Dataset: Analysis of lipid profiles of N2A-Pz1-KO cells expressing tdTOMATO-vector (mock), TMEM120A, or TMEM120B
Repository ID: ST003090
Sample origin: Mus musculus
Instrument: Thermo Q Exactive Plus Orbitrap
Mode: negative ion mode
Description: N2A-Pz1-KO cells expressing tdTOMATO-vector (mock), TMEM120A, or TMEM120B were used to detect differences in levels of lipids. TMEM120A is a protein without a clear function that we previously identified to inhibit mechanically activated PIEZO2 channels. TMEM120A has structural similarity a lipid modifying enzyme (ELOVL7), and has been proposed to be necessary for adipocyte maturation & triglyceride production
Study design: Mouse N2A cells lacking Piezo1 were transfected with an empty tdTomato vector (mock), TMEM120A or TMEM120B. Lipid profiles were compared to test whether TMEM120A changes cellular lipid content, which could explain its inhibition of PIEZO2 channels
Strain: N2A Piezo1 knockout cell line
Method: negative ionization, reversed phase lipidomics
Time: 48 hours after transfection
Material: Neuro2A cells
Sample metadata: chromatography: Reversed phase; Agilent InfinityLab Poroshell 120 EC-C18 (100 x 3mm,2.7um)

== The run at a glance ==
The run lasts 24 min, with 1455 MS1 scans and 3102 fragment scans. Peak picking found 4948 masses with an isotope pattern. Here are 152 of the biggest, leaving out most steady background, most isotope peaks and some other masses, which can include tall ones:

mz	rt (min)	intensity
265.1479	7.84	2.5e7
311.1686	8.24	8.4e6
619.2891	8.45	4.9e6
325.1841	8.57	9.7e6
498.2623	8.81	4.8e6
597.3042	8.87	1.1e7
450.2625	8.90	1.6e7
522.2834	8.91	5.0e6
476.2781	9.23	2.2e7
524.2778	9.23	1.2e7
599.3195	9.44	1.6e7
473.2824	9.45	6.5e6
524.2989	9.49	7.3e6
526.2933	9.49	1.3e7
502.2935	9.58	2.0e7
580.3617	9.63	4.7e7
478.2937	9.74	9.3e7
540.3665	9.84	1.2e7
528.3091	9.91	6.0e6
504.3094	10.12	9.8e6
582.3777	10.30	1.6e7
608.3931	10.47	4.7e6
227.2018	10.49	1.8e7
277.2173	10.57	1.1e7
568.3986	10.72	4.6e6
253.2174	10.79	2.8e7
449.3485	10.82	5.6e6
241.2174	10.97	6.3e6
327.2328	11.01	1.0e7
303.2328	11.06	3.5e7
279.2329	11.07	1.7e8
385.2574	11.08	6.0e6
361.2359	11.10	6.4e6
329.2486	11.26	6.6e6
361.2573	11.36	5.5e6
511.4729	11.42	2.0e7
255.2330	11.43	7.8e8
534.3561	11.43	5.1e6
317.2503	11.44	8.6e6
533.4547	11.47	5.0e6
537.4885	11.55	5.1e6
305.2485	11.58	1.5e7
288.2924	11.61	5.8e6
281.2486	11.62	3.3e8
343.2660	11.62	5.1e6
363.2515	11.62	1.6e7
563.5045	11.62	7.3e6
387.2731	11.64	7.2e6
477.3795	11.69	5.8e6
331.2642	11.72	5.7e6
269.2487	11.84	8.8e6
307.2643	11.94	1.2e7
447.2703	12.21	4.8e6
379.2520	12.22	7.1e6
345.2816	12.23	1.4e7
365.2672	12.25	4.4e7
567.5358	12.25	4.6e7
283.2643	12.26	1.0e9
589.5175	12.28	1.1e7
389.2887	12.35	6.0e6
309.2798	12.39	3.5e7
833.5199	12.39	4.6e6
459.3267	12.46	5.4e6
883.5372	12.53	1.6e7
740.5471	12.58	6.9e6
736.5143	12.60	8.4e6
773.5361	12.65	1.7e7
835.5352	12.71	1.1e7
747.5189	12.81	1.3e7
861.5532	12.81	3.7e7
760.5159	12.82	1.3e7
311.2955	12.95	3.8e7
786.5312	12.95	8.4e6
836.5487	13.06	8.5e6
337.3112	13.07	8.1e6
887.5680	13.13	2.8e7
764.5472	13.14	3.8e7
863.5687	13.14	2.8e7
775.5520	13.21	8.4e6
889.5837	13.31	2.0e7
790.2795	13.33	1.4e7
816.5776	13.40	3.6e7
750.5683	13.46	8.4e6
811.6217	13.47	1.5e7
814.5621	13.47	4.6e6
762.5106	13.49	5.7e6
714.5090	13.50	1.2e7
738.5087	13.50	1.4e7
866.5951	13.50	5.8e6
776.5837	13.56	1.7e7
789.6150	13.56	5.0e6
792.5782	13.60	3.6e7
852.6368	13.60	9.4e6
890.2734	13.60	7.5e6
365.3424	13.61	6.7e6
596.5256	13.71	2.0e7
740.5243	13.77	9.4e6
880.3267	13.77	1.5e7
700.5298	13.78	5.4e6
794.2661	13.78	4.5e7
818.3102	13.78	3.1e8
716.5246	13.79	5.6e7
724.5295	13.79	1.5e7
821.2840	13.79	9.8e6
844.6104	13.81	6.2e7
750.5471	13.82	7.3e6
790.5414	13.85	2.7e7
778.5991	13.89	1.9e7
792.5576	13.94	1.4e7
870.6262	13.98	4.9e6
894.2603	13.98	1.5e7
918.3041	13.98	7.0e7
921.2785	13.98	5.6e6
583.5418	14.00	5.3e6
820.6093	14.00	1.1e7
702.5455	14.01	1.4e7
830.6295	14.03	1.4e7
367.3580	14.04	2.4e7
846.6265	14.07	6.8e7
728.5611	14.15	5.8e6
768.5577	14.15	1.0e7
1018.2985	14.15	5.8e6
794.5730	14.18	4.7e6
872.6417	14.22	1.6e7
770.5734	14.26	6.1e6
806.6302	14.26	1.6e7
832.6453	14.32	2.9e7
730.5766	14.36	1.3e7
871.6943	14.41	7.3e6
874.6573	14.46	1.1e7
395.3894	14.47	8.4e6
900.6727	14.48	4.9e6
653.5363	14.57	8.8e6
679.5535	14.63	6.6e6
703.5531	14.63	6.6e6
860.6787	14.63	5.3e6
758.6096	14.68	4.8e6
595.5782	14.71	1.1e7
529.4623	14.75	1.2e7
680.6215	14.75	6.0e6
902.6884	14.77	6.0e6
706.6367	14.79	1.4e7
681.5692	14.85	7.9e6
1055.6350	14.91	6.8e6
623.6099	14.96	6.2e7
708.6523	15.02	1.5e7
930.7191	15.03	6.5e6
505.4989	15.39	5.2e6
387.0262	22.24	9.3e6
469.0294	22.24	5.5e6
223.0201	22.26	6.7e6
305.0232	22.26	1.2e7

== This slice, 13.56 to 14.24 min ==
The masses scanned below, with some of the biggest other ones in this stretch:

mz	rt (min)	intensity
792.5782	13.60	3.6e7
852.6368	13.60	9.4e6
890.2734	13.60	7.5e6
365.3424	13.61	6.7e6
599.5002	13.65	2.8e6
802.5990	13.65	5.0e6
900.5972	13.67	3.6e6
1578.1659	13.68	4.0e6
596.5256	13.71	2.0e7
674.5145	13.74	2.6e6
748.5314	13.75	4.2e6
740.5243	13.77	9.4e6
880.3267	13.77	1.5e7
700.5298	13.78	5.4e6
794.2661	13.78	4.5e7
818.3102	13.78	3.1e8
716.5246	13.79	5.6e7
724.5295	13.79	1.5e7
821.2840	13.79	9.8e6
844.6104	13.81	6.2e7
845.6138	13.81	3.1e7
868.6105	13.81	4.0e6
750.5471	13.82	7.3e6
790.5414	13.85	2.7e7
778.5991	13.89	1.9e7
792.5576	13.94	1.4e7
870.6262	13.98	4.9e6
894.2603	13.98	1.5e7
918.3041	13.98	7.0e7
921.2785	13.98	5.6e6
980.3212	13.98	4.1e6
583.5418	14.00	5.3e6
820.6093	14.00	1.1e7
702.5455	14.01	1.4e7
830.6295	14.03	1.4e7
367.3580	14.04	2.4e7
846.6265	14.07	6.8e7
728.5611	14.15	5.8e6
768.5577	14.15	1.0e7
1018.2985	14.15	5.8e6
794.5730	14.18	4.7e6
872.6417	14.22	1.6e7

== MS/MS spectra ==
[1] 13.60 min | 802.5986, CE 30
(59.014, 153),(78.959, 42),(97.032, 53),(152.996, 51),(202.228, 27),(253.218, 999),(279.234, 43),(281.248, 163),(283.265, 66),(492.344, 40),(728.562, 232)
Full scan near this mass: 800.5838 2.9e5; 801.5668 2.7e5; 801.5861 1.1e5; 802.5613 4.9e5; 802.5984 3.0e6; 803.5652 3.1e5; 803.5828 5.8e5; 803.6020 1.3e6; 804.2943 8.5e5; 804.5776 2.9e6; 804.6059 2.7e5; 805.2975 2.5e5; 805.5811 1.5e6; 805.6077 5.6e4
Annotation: Likely the lipid PC O-34:2 (C42H82NO7P, [M+CH3COO]-).
Fragment ions:
- 59.014 = C2H3O2-
- 78.959 = O3P-
- 152.996 = C3H6O5P-
- 253.218 = C16H29O2-
- 279.234 = C18H31O2-
- 281.248 = C18H33O2-
- 283.265 = C18H35O2-
- 492.344 = C25H51NO6P-
- 728.562 = C41H79NO7P- (C3H6O2 lost)

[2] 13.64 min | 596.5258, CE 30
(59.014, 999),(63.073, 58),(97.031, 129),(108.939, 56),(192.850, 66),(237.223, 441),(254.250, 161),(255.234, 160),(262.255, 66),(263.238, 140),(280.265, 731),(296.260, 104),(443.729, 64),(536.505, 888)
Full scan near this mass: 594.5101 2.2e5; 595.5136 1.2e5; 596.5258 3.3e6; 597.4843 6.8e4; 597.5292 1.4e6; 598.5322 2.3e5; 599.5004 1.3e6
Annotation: The ion is C36H70NO5-. Class: Sphingolipids.
Fragment ions:
- 59.014 = C2H3O2-
- 97.031 = C5H5O2-
- 237.223 = C16H29O-
- 254.250 = C16H32NO-
- 255.234 = C16H31O2-
- 262.255 = C18H32N-
- 263.238 = C18H31O-
- 280.265 = C18H34NO-
- 296.260 = C18H34NO2-
- 536.505 = C34H66NO3- (C2H4O2 lost)

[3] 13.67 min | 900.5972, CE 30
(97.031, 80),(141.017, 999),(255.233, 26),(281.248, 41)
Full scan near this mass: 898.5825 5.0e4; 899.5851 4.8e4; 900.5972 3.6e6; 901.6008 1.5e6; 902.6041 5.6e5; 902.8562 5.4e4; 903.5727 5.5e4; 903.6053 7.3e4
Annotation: The ion is C48H87NO12P-. This ion alone may not settle the call. Some main peaks are unassigned, so the spectrum may be mixed.

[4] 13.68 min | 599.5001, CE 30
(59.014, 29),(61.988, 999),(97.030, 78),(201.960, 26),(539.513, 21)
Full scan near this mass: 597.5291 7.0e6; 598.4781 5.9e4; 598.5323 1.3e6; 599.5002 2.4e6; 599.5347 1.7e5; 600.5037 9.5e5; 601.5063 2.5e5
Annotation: Ranked ion formulas (unconfirmed): C34H67N2O6- 0.41.

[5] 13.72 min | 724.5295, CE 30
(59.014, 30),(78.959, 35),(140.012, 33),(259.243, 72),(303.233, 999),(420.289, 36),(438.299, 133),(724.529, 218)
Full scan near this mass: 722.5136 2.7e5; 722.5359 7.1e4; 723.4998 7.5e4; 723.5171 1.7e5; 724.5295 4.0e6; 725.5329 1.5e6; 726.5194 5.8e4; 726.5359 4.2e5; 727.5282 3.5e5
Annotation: Likely formula C41H76NO7P ([M-H]-, ion C41H75NO7P-).
Fragment ions:
- 259.243 = C19H31-
- 303.233 = C20H31O2-
- 438.299 = C21H45NO6P-
- 724.529 = C41H75NO7P- (precursor)

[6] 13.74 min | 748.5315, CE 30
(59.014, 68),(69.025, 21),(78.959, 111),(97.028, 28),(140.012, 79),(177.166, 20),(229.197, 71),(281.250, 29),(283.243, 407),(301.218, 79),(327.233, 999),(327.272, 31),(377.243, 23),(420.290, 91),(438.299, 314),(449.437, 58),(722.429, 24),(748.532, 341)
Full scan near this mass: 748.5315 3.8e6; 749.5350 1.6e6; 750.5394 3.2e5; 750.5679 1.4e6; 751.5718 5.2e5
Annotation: A weak lead: PE O-38:6, C43H76NO7P, [M-H]-.
Fragment ions:
- 59.014 = C2H3O2-
- 78.959 = O3P-
- 140.012 = C2H7NO4P-
- 229.197 = C17H25-
- 283.243 = C21H31-
- 301.218 = C20H29O2-
- 420.290 = C21H43NO5P-
- 449.437 = C30H57O2-
- 748.532 = C43H75NO7P- (precursor)

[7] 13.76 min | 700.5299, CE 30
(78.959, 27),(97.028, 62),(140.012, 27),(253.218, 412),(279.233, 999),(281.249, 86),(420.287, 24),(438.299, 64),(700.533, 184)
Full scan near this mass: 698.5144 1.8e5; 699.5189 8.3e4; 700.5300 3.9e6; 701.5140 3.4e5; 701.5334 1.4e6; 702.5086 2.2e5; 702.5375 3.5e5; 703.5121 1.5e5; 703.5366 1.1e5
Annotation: Likely formula C39H76NO7P ([M-H]-, ion C39H75NO7P-). Class: Glycerophospholipids.
Fragment ions:
- 253.218 = C16H29O2-
- 279.233 = C18H31O2-
- 281.249 = C18H33O2-
- 438.299 = C21H45NO6P-
- 700.533 = C39H75NO7P- (precursor)

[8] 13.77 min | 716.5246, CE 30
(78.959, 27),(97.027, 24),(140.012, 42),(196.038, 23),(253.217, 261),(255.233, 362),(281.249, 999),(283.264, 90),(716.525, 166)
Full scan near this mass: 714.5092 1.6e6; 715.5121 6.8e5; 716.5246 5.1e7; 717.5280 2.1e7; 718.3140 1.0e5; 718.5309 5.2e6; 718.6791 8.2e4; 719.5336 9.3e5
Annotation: Fragments are those of a phosphatidylethanolamine. Mass fits PE 16:0_18:1, C39H76NO8P, as [M-H]-.
Fragment ions:
- 140.012 = C2H7NO4P-
- 253.217 = C16H29O2-
- 255.233 = C16H31O2-
- 281.249 = C18H33O2-
- 283.264 = C18H35O2-
- 716.525 = C39H75NO8P- (precursor)

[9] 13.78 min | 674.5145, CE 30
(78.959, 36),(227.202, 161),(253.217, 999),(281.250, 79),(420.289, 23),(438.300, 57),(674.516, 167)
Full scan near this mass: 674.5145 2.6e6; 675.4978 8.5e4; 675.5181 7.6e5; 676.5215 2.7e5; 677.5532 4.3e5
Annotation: The ion is C37H73NO7P-. Class: Glycerophospholipids.
Fragment ions:
- 227.202 = C14H27O2-
- 253.217 = C16H29O2-
- 281.250 = C18H33O2-
- 438.300 = C21H45NO6P-
- 674.516 = C37H73NO7P- (precursor)

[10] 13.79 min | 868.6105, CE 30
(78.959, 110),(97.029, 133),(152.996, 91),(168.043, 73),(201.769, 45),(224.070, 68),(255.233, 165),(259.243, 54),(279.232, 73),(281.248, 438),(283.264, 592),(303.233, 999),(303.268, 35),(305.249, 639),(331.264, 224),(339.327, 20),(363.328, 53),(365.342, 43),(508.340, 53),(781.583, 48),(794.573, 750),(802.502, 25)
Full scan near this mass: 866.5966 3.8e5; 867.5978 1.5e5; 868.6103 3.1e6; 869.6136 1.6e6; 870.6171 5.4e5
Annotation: PC 38:4, C46H84NO8P, [M+CH3COO]-; phosphatidylcholine by its class-specific fragments.
Fragment ions:
- 78.959 = O3P-
- 97.029 = C5H5O2-
- 152.996 = C3H6O5P-
- 168.043 = C4H11NO4P-
- 224.070 = C7H15NO5P-
- 255.233 = C16H31O2-
- 259.243 = C19H31-
- 279.232 = C18H31O2-
- 281.248 = C18H33O2-
- 283.264 = C18H35O2-
- 303.233 = C20H31O2-
- 305.249 = C20H33O2-
- 331.264 = C22H35O2-
- 363.328 = C24H43O2-
- 365.342 = C24H45O2-
- 508.340 = C25H51NO7P-
- 794.573 = C45H81NO8P- (C3H6O2 lost)

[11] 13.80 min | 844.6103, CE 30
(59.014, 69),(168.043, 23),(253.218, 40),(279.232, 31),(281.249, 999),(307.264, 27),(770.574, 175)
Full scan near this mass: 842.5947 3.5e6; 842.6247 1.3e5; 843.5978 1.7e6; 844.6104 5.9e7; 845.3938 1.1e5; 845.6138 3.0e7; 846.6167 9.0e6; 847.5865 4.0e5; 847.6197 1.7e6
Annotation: phosphatidylcholine; PC 18:1_18:1; C44H84NO8P; [M+CH3COO]-.
Fragment ions:
- 59.014 = C2H3O2-
- 253.218 = C16H29O2-
- 281.249 = C18H33O2-

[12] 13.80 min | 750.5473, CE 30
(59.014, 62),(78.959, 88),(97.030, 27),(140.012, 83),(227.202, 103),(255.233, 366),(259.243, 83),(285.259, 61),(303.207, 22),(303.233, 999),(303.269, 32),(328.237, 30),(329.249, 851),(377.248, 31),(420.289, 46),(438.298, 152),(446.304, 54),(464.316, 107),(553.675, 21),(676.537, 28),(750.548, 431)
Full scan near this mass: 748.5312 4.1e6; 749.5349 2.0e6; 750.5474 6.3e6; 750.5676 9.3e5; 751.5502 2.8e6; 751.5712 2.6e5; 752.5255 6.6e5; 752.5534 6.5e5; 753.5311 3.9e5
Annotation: Likely formula C43H78NO7P ([M-H]-, ion C43H77NO7P-). Class: Glycerophospholipids.
Fragment ions:
- 59.014 = C2H3O2-
- 78.959 = O3P-
- 140.012 = C2H7NO4P-
- 227.202 = C14H27O2-
- 255.233 = C16H31O2-
- 259.243 = C19H31-
- 285.259 = C21H33-
- 303.233 = C20H31O2-
- 329.249 = C22H33O2-
- 420.289 = C21H43NO5P-
- 438.298 = C21H45NO6P-
- 446.304 = C23H45NO5P-
- 464.316 = C23H47NO6P-
- 750.548 = C43H77NO7P- (precursor)

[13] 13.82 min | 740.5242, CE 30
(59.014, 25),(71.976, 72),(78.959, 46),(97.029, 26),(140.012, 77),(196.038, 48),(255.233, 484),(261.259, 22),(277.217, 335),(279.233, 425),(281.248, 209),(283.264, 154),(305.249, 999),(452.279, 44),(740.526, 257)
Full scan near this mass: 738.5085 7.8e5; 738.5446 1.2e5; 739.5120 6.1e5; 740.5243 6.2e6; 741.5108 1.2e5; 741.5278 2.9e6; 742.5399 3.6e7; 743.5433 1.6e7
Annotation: PE 36:3, C41H76NO8P, [M-H]-; phosphatidylethanolamine by its class-specific fragments. Sum composition; the individual chains are not resolved.
Fragment ions:
- 78.959 = O3P-
- 140.012 = C2H7NO4P-
- 196.038 = C5H11NO5P-
- 255.233 = C16H31O2-
- 277.217 = C18H29O2-
- 279.233 = C18H31O2-
- 281.248 = C18H33O2-
- 283.264 = C18H35O2-
- 305.249 = C20H33O2-
- 452.279 = C21H43NO7P-
- 740.526 = C41H75NO8P- (precursor)

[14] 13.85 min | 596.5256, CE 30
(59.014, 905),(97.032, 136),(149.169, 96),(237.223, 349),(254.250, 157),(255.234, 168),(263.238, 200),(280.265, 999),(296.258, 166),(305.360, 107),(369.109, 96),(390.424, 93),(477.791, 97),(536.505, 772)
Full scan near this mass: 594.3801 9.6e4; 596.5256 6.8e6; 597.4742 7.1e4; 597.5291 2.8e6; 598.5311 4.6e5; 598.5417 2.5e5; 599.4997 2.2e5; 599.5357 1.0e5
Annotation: Tentative: Cer 34:1;O2 (C34H67NO3, [M+CH3COO]-). Class: ceramide.
Fragment ions:
- 237.223 = C16H29O-
- 254.250 = C16H32NO-
- 255.234 = C16H31O2-
- 263.238 = C18H31O-
- 280.265 = C18H34NO-
- 296.258 = C18H34NO2-
- 536.505 = C34H66NO3- (C2H4O2 lost)

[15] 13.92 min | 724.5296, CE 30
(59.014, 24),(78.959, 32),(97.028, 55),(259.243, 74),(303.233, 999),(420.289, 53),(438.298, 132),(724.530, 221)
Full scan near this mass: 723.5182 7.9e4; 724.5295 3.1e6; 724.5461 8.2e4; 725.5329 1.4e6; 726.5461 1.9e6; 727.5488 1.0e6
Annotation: Likely formula C41H76NO7P ([M-H]-, ion C41H75NO7P-). Class: Glycerophospholipids.
Fragment ions:
- 259.243 = C19H31-
- 303.233 = C20H31O2-
- 420.289 = C21H43NO5P-
- 438.298 = C21H45NO6P-
- 724.530 = C41H75NO7P- (precursor)

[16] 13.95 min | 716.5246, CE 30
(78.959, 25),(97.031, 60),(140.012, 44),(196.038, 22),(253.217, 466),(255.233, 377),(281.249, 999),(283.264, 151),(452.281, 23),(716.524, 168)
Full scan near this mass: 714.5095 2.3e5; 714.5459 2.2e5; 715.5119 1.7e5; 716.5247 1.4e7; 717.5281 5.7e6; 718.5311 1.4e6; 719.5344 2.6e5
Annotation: PE 34:1, C39H76NO8P, [M-H]-; phosphatidylethanolamine by its class-specific fragments.
Fragment ions:
- 140.012 = C2H7NO4P-
- 253.217 = C16H29O2-
- 255.233 = C16H31O2-
- 281.249 = C18H33O2-
- 283.264 = C18H35O2-
- 716.524 = C39H75NO8P- (precursor)

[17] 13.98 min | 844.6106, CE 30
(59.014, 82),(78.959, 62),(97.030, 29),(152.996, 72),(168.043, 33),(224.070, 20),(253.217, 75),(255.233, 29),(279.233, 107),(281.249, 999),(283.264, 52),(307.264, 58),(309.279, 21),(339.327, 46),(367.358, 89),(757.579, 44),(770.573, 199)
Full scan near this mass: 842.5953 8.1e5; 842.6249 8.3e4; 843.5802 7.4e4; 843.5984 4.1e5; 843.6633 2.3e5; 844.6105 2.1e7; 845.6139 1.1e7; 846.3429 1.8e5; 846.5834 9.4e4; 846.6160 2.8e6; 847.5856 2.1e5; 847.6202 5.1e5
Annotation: PC 18:1_18:1, C44H84NO8P, [M+CH3COO]-; phosphatidylcholine by its class-specific fragments.
Fragment ions:
- 59.014 = C2H3O2-
- 78.959 = O3P-
- 152.996 = C3H6O5P-
- 253.217 = C16H29O2-
- 279.233 = C18H31O2-
- 281.249 = C18H33O2-
- 283.264 = C18H35O2-
- 307.264 = C20H35O2-
- 339.327 = C22H43O2-
- 367.358 = C24H47O2-
- 770.573 = C43H81NO8P- (C3H6O2 lost)

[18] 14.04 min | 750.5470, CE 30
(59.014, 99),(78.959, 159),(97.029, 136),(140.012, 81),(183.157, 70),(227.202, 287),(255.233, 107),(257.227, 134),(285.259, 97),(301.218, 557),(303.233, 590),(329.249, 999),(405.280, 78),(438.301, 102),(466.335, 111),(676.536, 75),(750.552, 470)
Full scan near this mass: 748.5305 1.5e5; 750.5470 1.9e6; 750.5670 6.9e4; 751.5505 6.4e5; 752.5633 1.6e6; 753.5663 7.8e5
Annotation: Likely formula C43H78NO7P ([M-H]-, ion C43H77NO7P-).
Fragment ions:
- 59.014 = C2H3O2-
- 78.959 = O3P-
- 97.029 = C5H5O2-
- 140.012 = C2H7NO4P-
- 227.202 = C14H27O2-
- 255.233 = C16H31O2-
- 257.227 = C19H29-
- 285.259 = C21H33-
- 301.218 = C20H29O2-
- 303.233 = C20H31O2-
- 329.249 = C22H33O2-
- 438.301 = C21H45NO6P-
- 750.552 = C43H77NO7P- (precursor)

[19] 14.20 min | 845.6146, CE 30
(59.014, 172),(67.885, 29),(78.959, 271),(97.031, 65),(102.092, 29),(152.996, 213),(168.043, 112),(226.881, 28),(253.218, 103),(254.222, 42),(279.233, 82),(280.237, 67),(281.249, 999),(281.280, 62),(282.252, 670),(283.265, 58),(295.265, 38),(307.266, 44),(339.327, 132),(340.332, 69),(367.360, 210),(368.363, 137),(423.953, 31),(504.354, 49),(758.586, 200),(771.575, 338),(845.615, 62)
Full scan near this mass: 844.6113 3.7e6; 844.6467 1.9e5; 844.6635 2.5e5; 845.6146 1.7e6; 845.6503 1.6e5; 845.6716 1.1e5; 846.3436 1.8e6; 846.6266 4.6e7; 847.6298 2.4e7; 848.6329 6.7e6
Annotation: The ion is C46H87NO10P-. What was isolated is the M+1 isotope of that ion.

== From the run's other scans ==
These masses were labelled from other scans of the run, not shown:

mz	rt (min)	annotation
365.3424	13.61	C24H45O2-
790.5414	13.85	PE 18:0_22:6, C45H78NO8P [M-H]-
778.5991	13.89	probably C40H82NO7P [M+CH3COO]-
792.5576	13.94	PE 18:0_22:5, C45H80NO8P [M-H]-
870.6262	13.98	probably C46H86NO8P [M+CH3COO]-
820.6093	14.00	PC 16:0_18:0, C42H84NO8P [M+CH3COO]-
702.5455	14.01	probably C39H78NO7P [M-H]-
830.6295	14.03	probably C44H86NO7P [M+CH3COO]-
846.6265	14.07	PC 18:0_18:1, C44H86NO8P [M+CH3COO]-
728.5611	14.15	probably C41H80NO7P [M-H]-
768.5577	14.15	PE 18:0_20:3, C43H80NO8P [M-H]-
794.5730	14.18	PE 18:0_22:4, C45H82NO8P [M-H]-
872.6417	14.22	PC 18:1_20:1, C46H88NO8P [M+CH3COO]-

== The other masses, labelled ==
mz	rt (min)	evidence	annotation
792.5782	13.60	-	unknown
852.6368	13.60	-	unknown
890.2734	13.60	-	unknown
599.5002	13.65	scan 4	unknown
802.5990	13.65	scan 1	likely PC O-34:2, C42H82NO7P [M+CH3COO]-
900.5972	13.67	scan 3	probably C48H87NO12P- (the spectrum may be mixed)
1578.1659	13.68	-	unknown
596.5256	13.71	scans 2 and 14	tentatively Cer 34:1;O2 or an isomer, C34H67NO3 [M+CH3COO]-
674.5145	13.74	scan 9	C37H73NO7P-
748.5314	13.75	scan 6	tentatively PE O-38:6, C43H76NO7P [M-H]-
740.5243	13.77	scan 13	PE 36:3, C41H76NO8P [M-H]-
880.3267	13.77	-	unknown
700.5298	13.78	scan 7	probably C39H76NO7P [M-H]-
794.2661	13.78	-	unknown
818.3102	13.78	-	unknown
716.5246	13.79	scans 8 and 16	PE 16:0_18:1, C39H76NO8P [M-H]-
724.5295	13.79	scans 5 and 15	probably C41H76NO7P [M-H]-
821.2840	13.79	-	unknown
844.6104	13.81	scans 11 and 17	PC 18:1_18:1, C44H84NO8P [M+CH3COO]-
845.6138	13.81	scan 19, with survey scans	probably an isotope peak of 844.6104
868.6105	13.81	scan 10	PC 38:4, C46H84NO8P [M+CH3COO]-
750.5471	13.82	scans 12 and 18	probably C43H78NO7P [M-H]-
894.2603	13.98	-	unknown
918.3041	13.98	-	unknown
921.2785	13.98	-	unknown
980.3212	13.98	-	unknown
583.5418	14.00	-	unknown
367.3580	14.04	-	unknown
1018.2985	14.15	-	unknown